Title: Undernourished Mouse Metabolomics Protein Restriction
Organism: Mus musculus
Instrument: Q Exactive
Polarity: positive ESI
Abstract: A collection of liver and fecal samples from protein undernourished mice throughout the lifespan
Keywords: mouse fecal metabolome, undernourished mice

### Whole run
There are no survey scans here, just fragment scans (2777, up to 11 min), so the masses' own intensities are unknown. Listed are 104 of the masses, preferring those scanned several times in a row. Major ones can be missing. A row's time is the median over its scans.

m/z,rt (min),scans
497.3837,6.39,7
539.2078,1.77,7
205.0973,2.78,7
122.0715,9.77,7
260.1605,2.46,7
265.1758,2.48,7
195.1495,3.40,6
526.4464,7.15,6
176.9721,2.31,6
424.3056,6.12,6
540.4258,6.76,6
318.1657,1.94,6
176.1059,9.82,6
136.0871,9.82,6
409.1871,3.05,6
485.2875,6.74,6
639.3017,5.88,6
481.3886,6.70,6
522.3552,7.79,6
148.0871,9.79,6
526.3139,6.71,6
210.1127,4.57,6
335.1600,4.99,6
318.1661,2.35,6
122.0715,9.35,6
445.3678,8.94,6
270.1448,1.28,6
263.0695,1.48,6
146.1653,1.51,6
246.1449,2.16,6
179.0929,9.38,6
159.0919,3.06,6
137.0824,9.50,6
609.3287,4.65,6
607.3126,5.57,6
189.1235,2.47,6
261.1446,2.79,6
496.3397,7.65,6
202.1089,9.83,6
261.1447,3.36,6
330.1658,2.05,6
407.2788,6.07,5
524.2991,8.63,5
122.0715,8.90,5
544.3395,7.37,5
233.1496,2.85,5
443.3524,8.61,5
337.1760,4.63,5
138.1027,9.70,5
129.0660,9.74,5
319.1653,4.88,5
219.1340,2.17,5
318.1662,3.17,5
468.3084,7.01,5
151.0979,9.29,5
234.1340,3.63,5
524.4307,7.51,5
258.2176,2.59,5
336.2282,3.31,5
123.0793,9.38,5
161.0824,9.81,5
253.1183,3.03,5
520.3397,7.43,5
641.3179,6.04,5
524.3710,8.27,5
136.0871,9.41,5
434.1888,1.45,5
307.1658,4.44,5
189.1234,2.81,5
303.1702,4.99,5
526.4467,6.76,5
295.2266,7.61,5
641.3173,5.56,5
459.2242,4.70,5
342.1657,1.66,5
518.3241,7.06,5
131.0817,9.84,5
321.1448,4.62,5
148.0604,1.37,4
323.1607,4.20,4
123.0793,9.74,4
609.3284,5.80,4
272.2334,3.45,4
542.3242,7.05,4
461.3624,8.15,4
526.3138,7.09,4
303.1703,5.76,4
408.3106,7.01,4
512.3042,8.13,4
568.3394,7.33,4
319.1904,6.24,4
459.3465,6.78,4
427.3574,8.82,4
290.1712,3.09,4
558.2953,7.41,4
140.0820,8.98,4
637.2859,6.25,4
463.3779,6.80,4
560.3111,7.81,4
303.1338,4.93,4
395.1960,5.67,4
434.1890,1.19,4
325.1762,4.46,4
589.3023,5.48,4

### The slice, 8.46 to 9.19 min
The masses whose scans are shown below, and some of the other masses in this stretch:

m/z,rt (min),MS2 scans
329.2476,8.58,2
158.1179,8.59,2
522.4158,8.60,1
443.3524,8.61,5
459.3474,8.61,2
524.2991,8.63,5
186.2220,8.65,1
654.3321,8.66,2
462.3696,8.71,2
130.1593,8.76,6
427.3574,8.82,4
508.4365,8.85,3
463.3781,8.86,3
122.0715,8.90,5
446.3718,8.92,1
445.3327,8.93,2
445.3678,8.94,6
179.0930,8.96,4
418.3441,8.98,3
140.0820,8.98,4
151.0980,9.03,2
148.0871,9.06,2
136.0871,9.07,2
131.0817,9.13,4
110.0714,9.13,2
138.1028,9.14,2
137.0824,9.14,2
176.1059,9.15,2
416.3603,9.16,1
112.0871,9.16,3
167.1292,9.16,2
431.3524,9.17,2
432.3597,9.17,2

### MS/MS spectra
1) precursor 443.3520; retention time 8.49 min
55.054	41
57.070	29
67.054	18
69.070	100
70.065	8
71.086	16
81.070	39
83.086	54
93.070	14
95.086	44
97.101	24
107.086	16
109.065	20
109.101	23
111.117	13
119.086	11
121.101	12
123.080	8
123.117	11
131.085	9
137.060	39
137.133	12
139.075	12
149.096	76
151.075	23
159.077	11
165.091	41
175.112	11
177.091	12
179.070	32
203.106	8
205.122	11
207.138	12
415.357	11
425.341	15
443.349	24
Composition C29H47O3+; not identified further.
Annotated peaks:
443.349 precursor
425.341 C29H45O2+ (loss of H2O)
415.357 C28H47O2+ (loss of CO)
207.138 C13H19O2+
205.122 C13H17O2+
203.106 C13H15O2+
179.070 C10H11O3+
177.091 C11H13O2+
175.112 C12H15O+
165.091 C10H13O2+
151.075 C9H11O2+
149.096 C10H13O+
139.075 C8H11O2+
137.133 C10H17+
137.060 C8H9O2+
131.085 C10H11+
123.117 C9H15+
123.080 C8H11O+
121.101 C9H13+
119.086 C9H11+
111.117 C8H15+
109.101 C8H13+
109.065 C7H9O+
107.086 C8H11+
97.101 C7H13+
95.086 C7H11+
93.070 C7H9+
83.086 C6H11+
81.070 C6H9+
71.086 C5H11+
69.070 C5H9+
67.054 C5H7+
57.070 C4H9+
55.054 C4H7+

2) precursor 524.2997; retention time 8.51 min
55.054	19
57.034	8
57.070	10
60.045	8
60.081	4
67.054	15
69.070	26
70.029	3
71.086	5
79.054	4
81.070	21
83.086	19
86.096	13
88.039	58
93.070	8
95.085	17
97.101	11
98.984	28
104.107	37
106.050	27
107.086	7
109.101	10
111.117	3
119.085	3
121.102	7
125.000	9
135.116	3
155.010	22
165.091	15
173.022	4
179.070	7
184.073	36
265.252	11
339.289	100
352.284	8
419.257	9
Lipid LPS 18:1 (C24H46NO9P, [M+H]+); chains and positions are not fixed.
Annotated peaks:
419.257 C21H40O6P+ (loss of C3H7NO3)
352.284 C21H38NO3+ (loss of C3H9O6P)
339.289 C21H39O3+ (loss of C3H8NO6P)
265.252 C18H33O+
184.073 C5H15NO4P+
179.070 C10H11O3+
165.091 C10H13O2+
155.010 C3H8O5P+
125.000 C2H6O4P+
121.102 C9H13+
109.101 C8H13+
107.086 C8H11+
106.050 C3H8NO3+
104.107 C5H14NO+
98.984 H4O4P+
97.101 C7H13+
95.085 C7H11+
93.070 C7H9+
88.039 C3H6NO2+
86.096 C5H12N+
83.086 C6H11+
81.070 C6H9+
71.086 C5H11+
69.070 C5H9+
67.054 C5H7+
60.045 C2H6NO+
57.070 C4H9+
57.034 C3H5O+
55.054 C4H7+

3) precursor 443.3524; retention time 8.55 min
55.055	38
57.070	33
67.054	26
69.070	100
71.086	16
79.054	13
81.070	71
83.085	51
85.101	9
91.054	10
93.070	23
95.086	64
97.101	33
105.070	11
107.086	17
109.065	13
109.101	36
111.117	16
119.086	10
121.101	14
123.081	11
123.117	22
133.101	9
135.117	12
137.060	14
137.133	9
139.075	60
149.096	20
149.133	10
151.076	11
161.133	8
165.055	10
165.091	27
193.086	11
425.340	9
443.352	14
Composition C29H47O3+; not identified further.
Annotated peaks:
443.352 precursor
425.340 C29H45O2+ (loss of H2O)
193.086 C11H13O3+
165.091 C10H13O2+
165.055 C9H9O3+
161.133 C12H17+
151.076 C9H11O2+
149.133 C11H17+
149.096 C10H13O+
139.075 C8H11O2+
137.133 C10H17+
137.060 C8H9O2+
135.117 C10H15+
133.101 C10H13+
123.117 C9H15+
123.081 C8H11O+
121.101 C9H13+
119.086 C9H11+
111.117 C8H15+
109.101 C8H13+
109.065 C7H9O+
107.086 C8H11+
105.070 C8H9+
97.101 C7H13+
95.086 C7H11+
93.070 C7H9+
91.054 C7H7+
85.101 C6H13+
83.085 C6H11+
81.070 C6H9+
79.054 C6H7+
71.086 C5H11+
69.070 C5H9+
67.054 C5H7+
57.070 C4H9+
55.055 C4H7+

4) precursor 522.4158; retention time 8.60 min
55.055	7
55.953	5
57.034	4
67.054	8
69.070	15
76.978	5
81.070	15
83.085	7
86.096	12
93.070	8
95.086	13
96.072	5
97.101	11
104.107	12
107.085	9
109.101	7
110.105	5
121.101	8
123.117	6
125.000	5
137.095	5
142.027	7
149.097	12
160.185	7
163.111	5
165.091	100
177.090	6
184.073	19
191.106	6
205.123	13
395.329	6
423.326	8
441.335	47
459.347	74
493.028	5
Composition C31H56NO5+; not identified further. This scan alone may not settle the call.
Annotated peaks:
459.347 C29H47O4+
441.335 C29H45O3+
423.326 C29H43O2+
395.329 C28H43O+
205.123 C13H17O2+
191.106 C12H15O2+
177.090 C11H13O2+
165.091 C10H13O2+
163.111 C11H15O+
149.097 C10H13O+
123.117 C9H15+
121.101 C9H13+
109.101 C8H13+
107.085 C8H11+
97.101 C7H13+
95.086 C7H11+
93.070 C7H9+
83.085 C6H11+
81.070 C6H9+
69.070 C5H9+
67.054 C5H7+
57.034 C3H5O+
55.055 C4H7+

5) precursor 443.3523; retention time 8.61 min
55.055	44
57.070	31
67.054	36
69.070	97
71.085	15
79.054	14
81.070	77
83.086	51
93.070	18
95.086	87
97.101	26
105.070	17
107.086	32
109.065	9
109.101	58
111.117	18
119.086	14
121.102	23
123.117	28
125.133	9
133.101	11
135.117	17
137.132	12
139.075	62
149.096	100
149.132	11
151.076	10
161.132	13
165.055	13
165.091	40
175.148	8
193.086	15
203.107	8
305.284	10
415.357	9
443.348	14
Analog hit: 11-oxo-alpha-amyrin | CC1CCC2(C)CCC3(C)C(=CC(=O)C4C5(C)CCC(O)C(C)(C)C5CCC43C)C2C1C | [M+H]+ | delta +1.9793 | +O -CH2. Formula C29H46O3, [M+H]+. Treat the relationship as a lead only.
Annotated peaks:
443.348 precursor
175.148 C13H19+
165.091 C10H13O2+
161.132 C12H17+
151.076 C9H11O2+
149.132 C11H17+
149.096 C10H13O+
137.132 C10H17+
135.117 C10H15+
133.101 C10H13+
123.117 C9H15+
121.102 C9H13+
119.086 C9H11+
109.101 C8H13+
109.065 C7H9O+
107.086 C8H11+
105.070 C8H9+
95.086 C7H11+
93.070 C7H9+
83.086 C6H11+
81.070 C6H9+
79.054 C6H7+
69.070 C5H9+
67.054 C5H7+
57.070 C4H9+
55.055 C4H7+

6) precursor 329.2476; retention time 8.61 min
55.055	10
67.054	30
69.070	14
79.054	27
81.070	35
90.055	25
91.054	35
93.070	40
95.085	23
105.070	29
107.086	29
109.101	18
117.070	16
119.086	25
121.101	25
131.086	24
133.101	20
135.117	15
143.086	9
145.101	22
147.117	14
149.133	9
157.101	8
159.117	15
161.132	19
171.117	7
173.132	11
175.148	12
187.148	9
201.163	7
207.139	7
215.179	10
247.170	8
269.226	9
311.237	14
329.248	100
Composition C22H33O2+; not identified further.
Annotated peaks:
329.248 precursor
311.237 C22H31O+ (loss of H2O)
269.226 C20H29+ (loss of C2H4O2)
247.170 C16H23O2+ (loss of C6H10)
215.179 C16H23+ (loss of C6H10O2)
207.139 C13H19O2+ (loss of C9H14)
201.163 C15H21+ (loss of C7H12O2)
187.148 C14H19+ (loss of C8H14O2)
175.148 C13H19+ (loss of C9H14O2)
173.132 C13H17+ (loss of C9H16O2)
171.117 C13H15+ (loss of C9H18O2)
161.132 C12H17+ (loss of C10H16O2)
159.117 C12H15+ (loss of C10H18O2)
157.101 C12H13+ (loss of C10H20O2)
149.133 C11H17+ (loss of C11H16O2)
147.117 C11H15+ (loss of C11H18O2)
145.101 C11H13+ (loss of C11H20O2)
143.086 C11H11+ (loss of C11H22O2)
135.117 C10H15+ (loss of C12H18O2)
133.101 C10H13+ (loss of C12H20O2)
131.086 C10H11+ (loss of C12H22O2)
121.101 C9H13+
119.086 C9H11+
117.070 C9H9+
109.101 C8H13+
107.086 C8H11+
105.070 C8H9+
95.085 C7H11+
93.070 C7H9+
91.054 C7H7+
81.070 C6H9+
79.054 C6H7+
69.070 C5H9+
67.054 C5H7+
55.055 C4H7+

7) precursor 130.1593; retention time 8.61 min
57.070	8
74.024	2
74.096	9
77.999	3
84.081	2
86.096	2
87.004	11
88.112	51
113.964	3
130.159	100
Composition C8H20N+; not identified further. Possibly formed in the source.
Annotated peaks:
130.159 precursor
88.112 C5H14N+ (loss of C3H6)
86.096 C5H12N+ (loss of C3H8)
74.096 C4H12N+ (loss of C4H8)
57.070 C4H9+ (loss of C4H11N)

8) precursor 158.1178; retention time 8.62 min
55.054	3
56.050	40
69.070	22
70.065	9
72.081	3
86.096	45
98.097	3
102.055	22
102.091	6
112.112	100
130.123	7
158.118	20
C8H16NO2+; most likely C8H15NO2 as [M+H]+. No structure assigned.
Annotated peaks:
158.118 precursor
130.123 C7H16NO+ (loss of CO)
112.112 C7H14N+ (loss of CH2O2)
102.091 C5H12NO+ (loss of C3H4O)
102.055 C4H8NO2+ (loss of C4H8)
86.096 C5H12N+ (loss of C3H4O2)
70.065 C4H8N+ (loss of C4H8O2)
69.070 C5H9+ (loss of C3H7NO2)
56.050 C3H6N+ (loss of C5H10O2)
Candidates for C8H15NO2 [M+H]+, with the chance of each:
13% 2-(ethenylamino)-4-methylpentanoic acid, C=CNC(CC(C)C)C(=O)O
4% 2-methyl-4-(2-methylpropyl)-1,3-oxazolidin-5-one, CC(C)CC1NC(C)OC1=O
83% not listed

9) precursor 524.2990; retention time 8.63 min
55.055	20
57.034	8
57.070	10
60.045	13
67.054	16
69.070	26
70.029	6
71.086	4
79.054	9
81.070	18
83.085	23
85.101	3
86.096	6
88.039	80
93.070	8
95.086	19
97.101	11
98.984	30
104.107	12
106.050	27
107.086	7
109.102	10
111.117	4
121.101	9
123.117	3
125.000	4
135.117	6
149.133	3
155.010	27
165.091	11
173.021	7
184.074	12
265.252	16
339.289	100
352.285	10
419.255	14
Lipid LPS 18:1 (C24H46NO9P, [M+H]+); chains and positions are not fixed.
Annotated peaks:
419.255 C21H40O6P+ (loss of C3H7NO3)
352.285 C21H38NO3+ (loss of C3H9O6P)
339.289 C21H39O3+ (loss of C3H8NO6P)
265.252 C18H33O+
184.074 C5H15NO4P+
173.021 C3H10O6P+
165.091 C10H13O2+
155.010 C3H8O5P+
135.117 C10H15+
121.101 C9H13+
109.102 C8H13+
107.086 C8H11+
106.050 C3H8NO3+
104.107 C5H14NO+
98.984 H4O4P+
97.101 C7H13+
95.086 C7H11+
93.070 C7H9+
88.039 C3H6NO2+
86.096 C5H12N+
83.085 C6H11+
81.070 C6H9+
79.054 C6H7+
71.086 C5H11+
70.029 C3H4NO+
69.070 C5H9+
67.054 C5H7+
60.045 C2H6NO+
57.070 C4H9+
57.034 C3H5O+
55.055 C4H7+

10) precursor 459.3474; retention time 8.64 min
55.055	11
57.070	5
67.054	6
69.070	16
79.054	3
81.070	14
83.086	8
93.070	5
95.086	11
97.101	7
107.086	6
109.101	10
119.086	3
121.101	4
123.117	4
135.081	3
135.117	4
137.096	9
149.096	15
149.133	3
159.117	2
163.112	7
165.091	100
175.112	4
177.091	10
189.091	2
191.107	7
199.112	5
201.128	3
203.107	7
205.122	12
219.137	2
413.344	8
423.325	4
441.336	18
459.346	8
Composition C29H47O4+; not identified further.
Annotated peaks:
459.346 precursor
441.336 C29H45O3+ (loss of H2O)
205.122 C13H17O2+
203.107 C13H15O2+
199.112 C14H15O+
191.107 C12H15O2+
177.091 C11H13O2+
175.112 C12H15O+
165.091 C10H13O2+
163.112 C11H15O+
149.096 C10H13O+
137.096 C9H13O+
123.117 C9H15+
121.101 C9H13+
109.101 C8H13+
107.086 C8H11+
97.101 C7H13+
95.086 C7H11+
93.070 C7H9+
83.086 C6H11+
81.070 C6H9+
69.070 C5H9+
67.054 C5H7+
57.070 C4H9+
55.055 C4H7+

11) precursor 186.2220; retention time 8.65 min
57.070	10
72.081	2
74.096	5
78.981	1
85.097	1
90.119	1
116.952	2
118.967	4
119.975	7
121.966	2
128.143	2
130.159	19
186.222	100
Composition C12H28N+; not identified further.
Annotated peaks:
186.222 precursor
130.159 C8H20N+ (loss of C4H8)
128.143 C8H18N+ (loss of C4H10)
74.096 C4H12N+ (loss of C8H16)
72.081 C4H10N+ (loss of C8H18)
57.070 C4H9+ (loss of C8H19N)

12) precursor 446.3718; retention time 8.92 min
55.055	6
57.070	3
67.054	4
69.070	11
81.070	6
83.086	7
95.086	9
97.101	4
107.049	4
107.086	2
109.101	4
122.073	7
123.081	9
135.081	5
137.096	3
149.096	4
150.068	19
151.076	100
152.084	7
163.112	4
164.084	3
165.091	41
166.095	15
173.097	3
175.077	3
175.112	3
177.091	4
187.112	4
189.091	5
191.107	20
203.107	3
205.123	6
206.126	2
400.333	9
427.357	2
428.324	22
Tentative composition C29H49O3+. What was isolated is the M+1 isotope of that ion.

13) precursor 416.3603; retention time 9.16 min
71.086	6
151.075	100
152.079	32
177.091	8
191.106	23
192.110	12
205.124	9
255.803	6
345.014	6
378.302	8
Tentative composition C28H47O2+. What was isolated is the M+1 isotope of that ion.

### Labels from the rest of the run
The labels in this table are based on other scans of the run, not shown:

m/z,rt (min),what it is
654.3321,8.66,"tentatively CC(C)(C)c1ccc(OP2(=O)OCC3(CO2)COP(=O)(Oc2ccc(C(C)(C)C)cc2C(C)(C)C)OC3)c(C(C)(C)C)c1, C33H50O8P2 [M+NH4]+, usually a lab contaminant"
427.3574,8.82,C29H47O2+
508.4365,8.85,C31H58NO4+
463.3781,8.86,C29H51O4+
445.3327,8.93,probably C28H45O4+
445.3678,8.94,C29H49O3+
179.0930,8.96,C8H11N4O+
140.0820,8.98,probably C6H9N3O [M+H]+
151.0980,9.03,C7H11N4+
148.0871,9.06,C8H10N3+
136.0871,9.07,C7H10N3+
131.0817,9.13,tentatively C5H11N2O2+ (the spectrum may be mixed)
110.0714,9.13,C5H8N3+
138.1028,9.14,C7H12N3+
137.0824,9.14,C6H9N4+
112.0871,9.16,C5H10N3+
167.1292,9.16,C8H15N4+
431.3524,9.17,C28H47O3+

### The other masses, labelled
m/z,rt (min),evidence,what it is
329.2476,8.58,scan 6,C22H33O2+
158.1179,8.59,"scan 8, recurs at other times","probably C8H15NO2 [M+H]+ (perhaps background, or a peak's tail)"
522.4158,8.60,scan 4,probably C31H56NO5+
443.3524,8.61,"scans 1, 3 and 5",probably C29H46O3 [M+H]+
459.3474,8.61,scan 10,C29H47O4+
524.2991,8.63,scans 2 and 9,"LPS 18:1, C24H46NO9P [M+H]+"
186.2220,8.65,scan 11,C12H28N+
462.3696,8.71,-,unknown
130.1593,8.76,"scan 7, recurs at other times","C8H20N+ (perhaps background, or a peak's tail)"
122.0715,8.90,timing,probably [M+H-H2O]+ of the molecule that gives 140.0820 (C6H9N3O)
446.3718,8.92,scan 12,perhaps an isotope peak of C29H49O3+
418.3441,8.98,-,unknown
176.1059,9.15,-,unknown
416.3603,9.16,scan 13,perhaps an isotope peak of C28H47O2+
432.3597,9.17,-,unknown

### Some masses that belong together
- At 8.98 min, 2 masses probably come from one molecule, C6H9N3O: 140.0820 [M+H]+ and 122.0715 [M+H-H2O]+.